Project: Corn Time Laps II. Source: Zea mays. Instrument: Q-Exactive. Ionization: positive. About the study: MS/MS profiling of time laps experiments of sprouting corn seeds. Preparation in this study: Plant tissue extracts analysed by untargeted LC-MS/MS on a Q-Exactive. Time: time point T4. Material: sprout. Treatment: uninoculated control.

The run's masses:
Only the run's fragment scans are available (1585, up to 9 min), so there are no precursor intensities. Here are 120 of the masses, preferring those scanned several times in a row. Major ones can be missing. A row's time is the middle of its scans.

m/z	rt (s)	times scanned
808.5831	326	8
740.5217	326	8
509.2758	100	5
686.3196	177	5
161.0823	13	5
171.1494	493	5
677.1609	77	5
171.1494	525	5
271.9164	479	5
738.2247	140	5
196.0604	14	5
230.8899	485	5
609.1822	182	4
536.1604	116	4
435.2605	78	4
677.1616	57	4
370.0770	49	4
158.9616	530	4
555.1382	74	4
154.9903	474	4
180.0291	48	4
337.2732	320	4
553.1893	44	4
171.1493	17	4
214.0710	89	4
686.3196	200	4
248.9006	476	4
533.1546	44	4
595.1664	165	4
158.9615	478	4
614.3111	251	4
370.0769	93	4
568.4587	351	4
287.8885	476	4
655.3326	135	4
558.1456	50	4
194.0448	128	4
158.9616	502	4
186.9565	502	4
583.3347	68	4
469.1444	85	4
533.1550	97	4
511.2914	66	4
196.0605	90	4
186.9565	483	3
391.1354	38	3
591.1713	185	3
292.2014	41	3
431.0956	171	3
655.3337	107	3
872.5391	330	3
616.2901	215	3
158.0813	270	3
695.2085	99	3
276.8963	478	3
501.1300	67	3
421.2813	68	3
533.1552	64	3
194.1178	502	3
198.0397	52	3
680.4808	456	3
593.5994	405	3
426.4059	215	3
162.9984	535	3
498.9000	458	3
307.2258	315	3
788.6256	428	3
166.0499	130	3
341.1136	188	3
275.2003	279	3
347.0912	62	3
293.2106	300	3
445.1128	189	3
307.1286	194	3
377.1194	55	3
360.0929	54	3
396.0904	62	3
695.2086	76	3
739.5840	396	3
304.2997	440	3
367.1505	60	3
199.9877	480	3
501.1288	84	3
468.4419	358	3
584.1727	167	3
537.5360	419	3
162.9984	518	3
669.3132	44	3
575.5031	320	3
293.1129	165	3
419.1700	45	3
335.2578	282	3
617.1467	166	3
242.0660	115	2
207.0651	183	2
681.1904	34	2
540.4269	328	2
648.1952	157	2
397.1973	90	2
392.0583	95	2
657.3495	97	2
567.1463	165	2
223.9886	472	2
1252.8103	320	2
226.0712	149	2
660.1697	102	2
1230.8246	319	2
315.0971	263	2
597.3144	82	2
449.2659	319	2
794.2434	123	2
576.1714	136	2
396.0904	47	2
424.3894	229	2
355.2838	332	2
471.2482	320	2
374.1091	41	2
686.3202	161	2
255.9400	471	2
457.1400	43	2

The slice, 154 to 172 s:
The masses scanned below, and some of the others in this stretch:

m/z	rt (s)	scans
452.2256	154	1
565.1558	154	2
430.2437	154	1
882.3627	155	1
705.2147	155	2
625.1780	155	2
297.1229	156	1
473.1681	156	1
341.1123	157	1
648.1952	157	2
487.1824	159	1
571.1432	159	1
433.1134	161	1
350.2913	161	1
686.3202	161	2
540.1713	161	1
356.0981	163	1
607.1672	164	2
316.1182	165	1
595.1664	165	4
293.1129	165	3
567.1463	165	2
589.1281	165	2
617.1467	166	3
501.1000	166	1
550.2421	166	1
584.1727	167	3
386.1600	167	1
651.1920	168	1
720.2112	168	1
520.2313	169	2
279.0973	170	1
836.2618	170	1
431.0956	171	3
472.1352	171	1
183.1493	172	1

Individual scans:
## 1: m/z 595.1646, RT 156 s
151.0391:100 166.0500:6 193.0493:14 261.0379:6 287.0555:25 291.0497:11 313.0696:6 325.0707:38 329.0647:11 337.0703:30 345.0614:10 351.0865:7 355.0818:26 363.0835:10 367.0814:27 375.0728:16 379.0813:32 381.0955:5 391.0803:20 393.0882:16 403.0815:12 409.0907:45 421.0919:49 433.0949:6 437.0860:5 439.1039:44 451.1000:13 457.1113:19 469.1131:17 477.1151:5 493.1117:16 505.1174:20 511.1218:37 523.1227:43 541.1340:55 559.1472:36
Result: The ion is C27H31O15+. (p = 1.00).
Peaks: 151.0391 C8H7O3+; 193.0493 C10H9O4+; 287.0555 C15H11O6+; 291.0497 C14H11O7+; 313.0696 C17H13O6+; 325.0707 C18H13O6+; 329.0647 C17H13O7+; 337.0703 C19H13O6+; 345.0614 C17H13O8+; 351.0865 C20H15O6+; 355.0818 C19H15O7+; 367.0814 C20H15O7+; 375.0728 C18H15O9+; 381.0955 C21H17O7+; 393.0882 C11H21O15+; 457.1113 C23H21O10+ loss of C4H10O5; 469.1131 C24H21O10+; 493.1117 C26H21O10+; 505.1174 C20H25O15+ loss of C7H6; 511.1218 C26H23O11+; 523.1227 C27H23O11+; 541.1340 C27H25O12+ loss of 3 H2O; 559.1472 C27H27O13+ loss of 2 H2O

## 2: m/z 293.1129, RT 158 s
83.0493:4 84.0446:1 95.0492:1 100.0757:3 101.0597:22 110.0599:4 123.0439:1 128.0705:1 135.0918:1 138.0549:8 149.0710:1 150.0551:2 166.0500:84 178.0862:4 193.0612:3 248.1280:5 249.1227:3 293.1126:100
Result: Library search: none. Candidate ion formulas, none certain: C14H17N2O5+ 0.89. Top candidate: [M+H]+ of C14H16N2O5. Under C14H17N2O5+: assigned product ions: 193.0612 C9H9N2O3+, 178.0862 C10H12NO2+, 166.0500 C8H8NO3+, 138.0549 C7H8NO2+, 110.0599 C6H8NO+, 101.0597 C5H9O2+, 83.0493 C5H7O+.

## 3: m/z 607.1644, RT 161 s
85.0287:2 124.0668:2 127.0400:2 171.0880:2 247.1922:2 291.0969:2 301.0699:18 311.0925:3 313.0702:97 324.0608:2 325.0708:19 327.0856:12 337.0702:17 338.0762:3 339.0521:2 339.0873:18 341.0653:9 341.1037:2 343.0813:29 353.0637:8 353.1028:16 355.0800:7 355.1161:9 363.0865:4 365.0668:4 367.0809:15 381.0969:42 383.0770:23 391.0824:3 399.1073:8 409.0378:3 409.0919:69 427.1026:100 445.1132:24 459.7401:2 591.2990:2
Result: Ion C28H31O15+, likely [M+H]+ of C28H30O15; structure open. (p = 0.86).
Peaks: 301.0699 C16H13O6+; 313.0702 C17H13O6+; 325.0708 C18H13O6+; 327.0856 C18H15O6+; 337.0702 C19H13O6+; 339.0873 C19H15O6+; 341.0653 C18H13O7+; 343.0813 C18H15O7+; 353.1028 C20H17O6+; 355.0800 C19H15O7+; 355.1161 C20H19O6+; 363.0865 C21H15O6+; 365.0668 C20H13O7+; 367.0809 C20H15O7+; 381.0969 C21H17O7+; 383.0770 C20H15O8+; 399.1073 C21H19O8+; 409.0919 C22H17O8+ loss of C6H14O7; 427.1026 C22H19O9+ loss of C6H12O6; 445.1132 C22H21O10+ loss of C6H10O5

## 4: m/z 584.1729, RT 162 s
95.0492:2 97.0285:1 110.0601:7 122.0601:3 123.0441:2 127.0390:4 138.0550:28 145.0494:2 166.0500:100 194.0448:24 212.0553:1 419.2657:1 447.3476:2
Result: Ion formula probably C24H30N3O14+. (p = 0.50).
Peaks: 110.0601 C6H8NO+; 138.0550 C7H8NO2+; 166.0500 C8H8NO3+; 194.0448 C9H8NO4+

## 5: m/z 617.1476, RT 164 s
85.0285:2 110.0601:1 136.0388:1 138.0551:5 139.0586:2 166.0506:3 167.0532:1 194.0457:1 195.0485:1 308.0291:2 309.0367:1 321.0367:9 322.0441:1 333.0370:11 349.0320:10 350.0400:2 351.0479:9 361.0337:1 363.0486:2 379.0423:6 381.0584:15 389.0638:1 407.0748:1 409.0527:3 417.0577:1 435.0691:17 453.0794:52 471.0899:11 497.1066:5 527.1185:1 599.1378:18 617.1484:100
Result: Likely 2''-O-rhamnosylisoorietin, CC1OC(OC2C(c3c(O)cc4oc(-c5ccc(O)c(O)c5)cc(=O)c4c3O)OC(CO)C(O)C2O)C(O)C(O)C1O or a close isomer (C27H30O15, [M+Na]+). (p = 0.83).
Chance of each structure for C27H30O15 [M+Na]+: 2''-O-rhamnosylisoorietin, CC1OC(OC2C(c3c(O)cc4oc(-c5ccc(O)c(O)c5)cc(=O)c4c3O)OC(CO)C(O)C2O)C(O)C(O)C1O (32%); Orientin 2''-O-rhamnoside, CC1OC(OC2C(c3c(O)cc(O)c4c(=O)cc(-c5ccc(O)c(O)c5)oc34)OC(CO)C(O)C2O)C(O)C(O)C1O (4%); not listed (64%)
Peaks: 85.0285 C4H5O2+; 321.0367 C16H10NaO6+; 333.0370 C17H10NaO6+; 349.0320 C17H10NaO7+; 351.0479 C17H12NaO7+; 379.0423 C18H12NaO8+; 381.0584 C18H14NaO8+; 409.0527 C19H14NaO9+; 435.0691 C21H16NaO9+ loss of C6H14O6; 453.0794 C21H18NaO10+ loss of C6H12O5; 471.0899 C21H20NaO11+ loss of C6H10O4; 599.1378 C27H28NaO14+ loss of H2O; 617.1484 precursor

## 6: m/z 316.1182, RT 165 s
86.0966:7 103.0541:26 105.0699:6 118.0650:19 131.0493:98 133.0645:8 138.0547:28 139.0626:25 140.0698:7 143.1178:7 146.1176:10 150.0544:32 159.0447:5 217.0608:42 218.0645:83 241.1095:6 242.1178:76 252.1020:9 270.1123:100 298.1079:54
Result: Ion C17H18NO5+, likely [M+H]+ of C17H17NO5; structure open. (p = 0.90).
Peaks: 86.0966 C5H12N+; 103.0541 C8H7+; 105.0699 C8H9+; 118.0650 C8H8N+ loss of C9H10O5; 131.0493 C9H7O+ loss of C8H11NO4; 133.0645 C9H9O+ loss of C8H9NO4; 138.0547 C7H8NO2+ loss of C10H10O3; 139.0626 C7H9NO2+•; 140.0698 C7H10NO2+ loss of C10H8O3; 150.0544 C8H8NO2+ loss of C9H10O3; 159.0447 C10H7O2+ loss of C7H11NO3; 242.1178 C15H16NO2+ loss of C2H2O3; 252.1020 C16H14NO2+ loss of CH2O2 + H2O; 270.1123 C16H16NO3+ loss of CH2O2; 298.1079 C17H16NO4+ loss of H2O

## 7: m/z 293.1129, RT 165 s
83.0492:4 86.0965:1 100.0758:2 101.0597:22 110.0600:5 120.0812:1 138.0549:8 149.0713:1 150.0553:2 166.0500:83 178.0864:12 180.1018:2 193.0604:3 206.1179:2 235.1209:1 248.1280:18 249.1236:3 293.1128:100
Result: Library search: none. Candidate ion formulas, none certain: C14H17N2O5+ 0.90. Top candidate: [M+H]+ of C14H16N2O5. Under C14H17N2O5+: assigned ions: 178.0864 C10H12NO2+, 166.0500 C8H8NO3+, 138.0549 C7H8NO2+, 110.0600 C6H8NO+, 101.0597 C5H9O2+, 83.0492 C5H7O+.

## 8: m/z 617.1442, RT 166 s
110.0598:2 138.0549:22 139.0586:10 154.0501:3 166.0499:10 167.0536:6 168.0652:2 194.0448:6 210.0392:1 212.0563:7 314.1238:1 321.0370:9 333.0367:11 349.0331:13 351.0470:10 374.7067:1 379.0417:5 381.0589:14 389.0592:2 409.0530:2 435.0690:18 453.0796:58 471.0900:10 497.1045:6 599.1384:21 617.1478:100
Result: Likely 2''-O-rhamnosylisoorietin, CC1OC(OC2C(c3c(O)cc4oc(-c5ccc(O)c(O)c5)cc(=O)c4c3O)OC(CO)C(O)C2O)C(O)C(O)C1O or a close isomer (C27H30O15, [M+Na]+). (p = 0.77).
Chance of each structure for C27H30O15 [M+Na]+: 2''-O-rhamnosylisoorietin, CC1OC(OC2C(c3c(O)cc4oc(-c5ccc(O)c(O)c5)cc(=O)c4c3O)OC(CO)C(O)C2O)C(O)C(O)C1O (11%); not listed (89%)
Peaks: 321.0370 C16H10NaO6+; 333.0367 C17H10NaO6+; 349.0331 C17H10NaO7+; 351.0470 C17H12NaO7+; 379.0417 C18H12NaO8+; 409.0530 C19H14NaO9+; 435.0690 C21H16NaO9+ loss of C6H14O6; 453.0796 C21H18NaO10+ loss of C6H12O5; 471.0900 C21H20NaO11+ loss of C6H10O4; 497.1045 C23H22NaO11+ loss of C4H8O4; 599.1384 C27H28NaO14+ loss of H2O; 617.1478 precursor

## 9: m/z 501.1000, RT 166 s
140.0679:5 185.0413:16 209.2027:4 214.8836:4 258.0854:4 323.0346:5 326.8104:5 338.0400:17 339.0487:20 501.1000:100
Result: Tentatively Isorhamnetin-3-O-glucoside, COc1cc(-c2oc3cc(O)cc(O)c3c(=O)c2OC2OC(CO)C(O)C(O)C2O)ccc1O or a related isomer (C22H22O12, [M+Na]+). (p = 0.62). Class: Flavonoids.
Peaks: 185.0413 C6H10NaO5+; 258.0854 C13H15NaO4+•; 338.0400 C16H11NaO7+•; 339.0487 C16H12NaO7+ loss of C6H10O5; 501.1000 precursor

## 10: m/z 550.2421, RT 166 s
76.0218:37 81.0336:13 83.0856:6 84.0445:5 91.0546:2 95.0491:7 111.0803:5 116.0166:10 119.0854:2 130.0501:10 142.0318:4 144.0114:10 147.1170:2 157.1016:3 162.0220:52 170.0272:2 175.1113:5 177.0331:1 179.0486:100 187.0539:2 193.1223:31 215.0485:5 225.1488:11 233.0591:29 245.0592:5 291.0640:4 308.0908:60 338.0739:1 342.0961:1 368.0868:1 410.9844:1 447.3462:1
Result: Ion C23H40N3O10S+, likely [M+H]+ of C23H39N3O10S; structure open. (p = 0.98).
Peaks: 76.0218 C2H6NS+; 81.0336 C5H5O+; 83.0856 C6H11+; 84.0445 C4H6NO+; 95.0491 C6H7O+; 111.0803 C7H11O+; 116.0166 C4H6NOS+; 130.0501 C5H8NO3+; 144.0114 C5H6NO2S+; 162.0220 C5H8NO3S+; 175.1113 C12H15O+; 193.1223 C12H17O2+; 225.1488 C13H21O3+; 308.0908 C10H18N3O6S+

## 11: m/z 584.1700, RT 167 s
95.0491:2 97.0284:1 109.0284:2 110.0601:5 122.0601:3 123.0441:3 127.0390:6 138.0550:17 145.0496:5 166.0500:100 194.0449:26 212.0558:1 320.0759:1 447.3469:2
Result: Ion formula probably C24H30N3O14+. (p = 0.50).
Peaks: 110.0601 C6H8NO+; 127.0390 C6H7O3+; 138.0550 C7H8NO2+; 145.0496 C6H9O4+; 166.0500 C8H8NO3+; 194.0449 C9H8NO4+

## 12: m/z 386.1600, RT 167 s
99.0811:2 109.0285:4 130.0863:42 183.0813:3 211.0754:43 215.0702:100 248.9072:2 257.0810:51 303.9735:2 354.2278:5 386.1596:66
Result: Formula only (level 4): ion C21H24NO6+; adduct uncertain.
Peaks: 130.0863 C6H12NO2+; 211.0754 C14H11O2+ loss of C7H13NO4; 215.0702 C13H11O3+ loss of C8H13NO3; 257.0810 C15H13O4+ loss of C6H11NO2; 386.1596 precursor

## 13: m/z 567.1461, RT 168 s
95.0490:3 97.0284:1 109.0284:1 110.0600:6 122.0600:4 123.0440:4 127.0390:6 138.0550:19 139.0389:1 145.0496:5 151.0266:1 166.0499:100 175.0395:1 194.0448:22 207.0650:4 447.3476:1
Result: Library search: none. Candidate ion formulas, none certain: C24H27N2O14+ 0.55. Under C24H27N2O14+: peaks explained: 194.0448 C9H8NO4+, 166.0499 C8H8NO3+, 145.0496 C6H9O4+, 138.0550 C7H8NO2+, 127.0390 C6H7O3+, 110.0600 C6H8NO+.

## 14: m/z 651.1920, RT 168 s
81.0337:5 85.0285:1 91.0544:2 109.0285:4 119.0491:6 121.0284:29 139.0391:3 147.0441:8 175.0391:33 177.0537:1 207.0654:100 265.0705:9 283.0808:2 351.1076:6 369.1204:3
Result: Tentatively Tenuifoliside B, COc1cc(C=CC(=O)OC2C(O)C(CO)OC2(CO)OC2OC(COC(=O)c3ccc(O)cc3)C(O)C(O)C2O)cc(OC)c1O or a related isomer (C30H36O17, [M+H-H2O]+). (p = 0.53).
Peaks: 81.0337 C5H5O+; 119.0491 C8H7O+; 121.0284 C7H5O2+; 147.0441 C9H7O2+; 175.0391 C10H7O3+; 207.0654 C11H11O4+; 265.0705 C13H13O6+; 351.1076 C17H19O8+

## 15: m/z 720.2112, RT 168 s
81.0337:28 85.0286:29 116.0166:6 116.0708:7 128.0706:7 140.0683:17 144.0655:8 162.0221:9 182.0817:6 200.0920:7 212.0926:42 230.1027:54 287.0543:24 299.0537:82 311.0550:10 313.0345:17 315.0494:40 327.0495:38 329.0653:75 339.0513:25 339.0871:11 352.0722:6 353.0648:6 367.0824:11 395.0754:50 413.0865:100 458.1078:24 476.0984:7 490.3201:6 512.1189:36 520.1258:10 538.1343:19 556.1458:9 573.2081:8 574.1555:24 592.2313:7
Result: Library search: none. Candidate ion formulas, none certain: C26H43NO20P+ 0.44; C31H39NNaO17+ 0.15. Neutral losses: C6H10O4 to 574.1555. Low-mass fragments fit 144.0655 C6H10NO3+, 128.0706 C6H10NO2+, 116.0708 C5H10NO2+, 85.0286 C4H5O2+, 81.0337 C5H5O+.

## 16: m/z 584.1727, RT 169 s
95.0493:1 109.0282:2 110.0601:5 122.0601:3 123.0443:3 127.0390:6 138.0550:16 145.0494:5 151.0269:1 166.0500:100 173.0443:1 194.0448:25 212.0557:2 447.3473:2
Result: Ion formula probably C24H30N3O14+. (p = 0.50).
Peaks: 110.0601 C6H8NO+; 127.0390 C6H7O3+; 138.0550 C7H8NO2+; 145.0494 C6H9O4+; 166.0500 C8H8NO3+; 194.0448 C9H8NO4+

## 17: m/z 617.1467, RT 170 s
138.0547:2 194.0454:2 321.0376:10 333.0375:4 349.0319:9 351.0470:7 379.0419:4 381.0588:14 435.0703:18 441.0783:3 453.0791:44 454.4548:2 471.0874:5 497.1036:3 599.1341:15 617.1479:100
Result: Likely 2''-O-rhamnosylisoorietin, CC1OC(OC2C(c3c(O)cc4oc(-c5ccc(O)c(O)c5)cc(=O)c4c3O)OC(CO)C(O)C2O)C(O)C(O)C1O or a close isomer (C27H30O15, [M+Na]+). (p = 0.77).
Chance of each structure for C27H30O15 [M+Na]+: 2''-O-rhamnosylisoorietin, CC1OC(OC2C(c3c(O)cc4oc(-c5ccc(O)c(O)c5)cc(=O)c4c3O)OC(CO)C(O)C2O)C(O)C(O)C1O (11%); not listed (89%)
Peaks: 321.0376 C16H10NaO6+; 333.0375 C17H10NaO6+; 349.0319 C17H10NaO7+; 351.0470 C17H12NaO7+; 379.0419 C18H12NaO8+; 381.0588 C18H14NaO8+; 435.0703 C21H16NaO9+ loss of C6H14O6; 441.0783 C20H18NaO10+ loss of C7H12O5; 453.0791 C21H18NaO10+ loss of C6H12O5; 497.1036 C23H22NaO11+ loss of C4H8O4; 617.1479 precursor

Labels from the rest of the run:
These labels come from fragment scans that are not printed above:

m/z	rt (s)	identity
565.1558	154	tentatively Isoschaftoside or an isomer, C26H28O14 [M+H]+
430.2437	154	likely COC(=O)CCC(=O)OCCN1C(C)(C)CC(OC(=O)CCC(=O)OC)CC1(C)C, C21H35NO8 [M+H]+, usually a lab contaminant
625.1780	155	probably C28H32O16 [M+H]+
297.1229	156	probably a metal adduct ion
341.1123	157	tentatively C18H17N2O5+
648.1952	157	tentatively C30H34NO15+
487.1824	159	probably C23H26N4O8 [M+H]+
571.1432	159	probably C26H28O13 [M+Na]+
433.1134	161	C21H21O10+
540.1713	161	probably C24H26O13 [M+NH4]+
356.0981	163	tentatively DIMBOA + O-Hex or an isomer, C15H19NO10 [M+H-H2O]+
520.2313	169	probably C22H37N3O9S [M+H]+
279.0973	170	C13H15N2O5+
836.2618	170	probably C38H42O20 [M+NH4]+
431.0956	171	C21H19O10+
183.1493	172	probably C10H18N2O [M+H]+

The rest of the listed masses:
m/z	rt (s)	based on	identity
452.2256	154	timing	probably [M+Na]+ of the molecule that gives 430.2437 (C21H35NO8), usually a lab contaminant
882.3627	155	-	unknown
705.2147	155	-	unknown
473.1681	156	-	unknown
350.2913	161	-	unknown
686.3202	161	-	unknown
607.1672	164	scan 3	probably C28H30O15 [M+H]+
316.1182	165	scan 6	probably C17H17NO5 [M+H]+
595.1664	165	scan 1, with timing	probably [M+H]+ of the molecule that gives 617.1467 (likely 2''-O-rhamnosylisoorietin or an isomer)
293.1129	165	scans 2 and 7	unknown
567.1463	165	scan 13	unknown
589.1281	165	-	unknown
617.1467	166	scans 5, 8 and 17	likely 2''-O-rhamnosylisoorietin or an isomer, C27H30O15 [M+Na]+
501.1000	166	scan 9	tentatively Isorhamnetin-3-O-glucoside or an isomer, C22H22O12 [M+Na]+
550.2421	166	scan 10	probably C23H39N3O10S [M+H]+
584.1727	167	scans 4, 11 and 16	tentatively C24H30N3O14+
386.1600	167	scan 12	C21H24NO6+
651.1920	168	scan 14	tentatively Tenuifoliside B or an isomer, C30H36O17 [M+H-H2O]+
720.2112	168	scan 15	unknown
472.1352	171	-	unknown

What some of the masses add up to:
- At 154 s, 2 masses probably come from one molecule, likely COC(=O)CCC(=O)OCCN1C(C)(C)CC(OC(=O)CCC(=O)OC)CC1(C)C (C21H35NO8), usually a lab contaminant: 430.2437 [M+H]+ and 452.2256 [M+Na]+.
- At 166 s, 2 masses probably come from one molecule, likely 2''-O-rhamnosylisoorietin or an isomer (C27H30O15): 617.1467 [M+Na]+ and 595.1664 [M+H]+.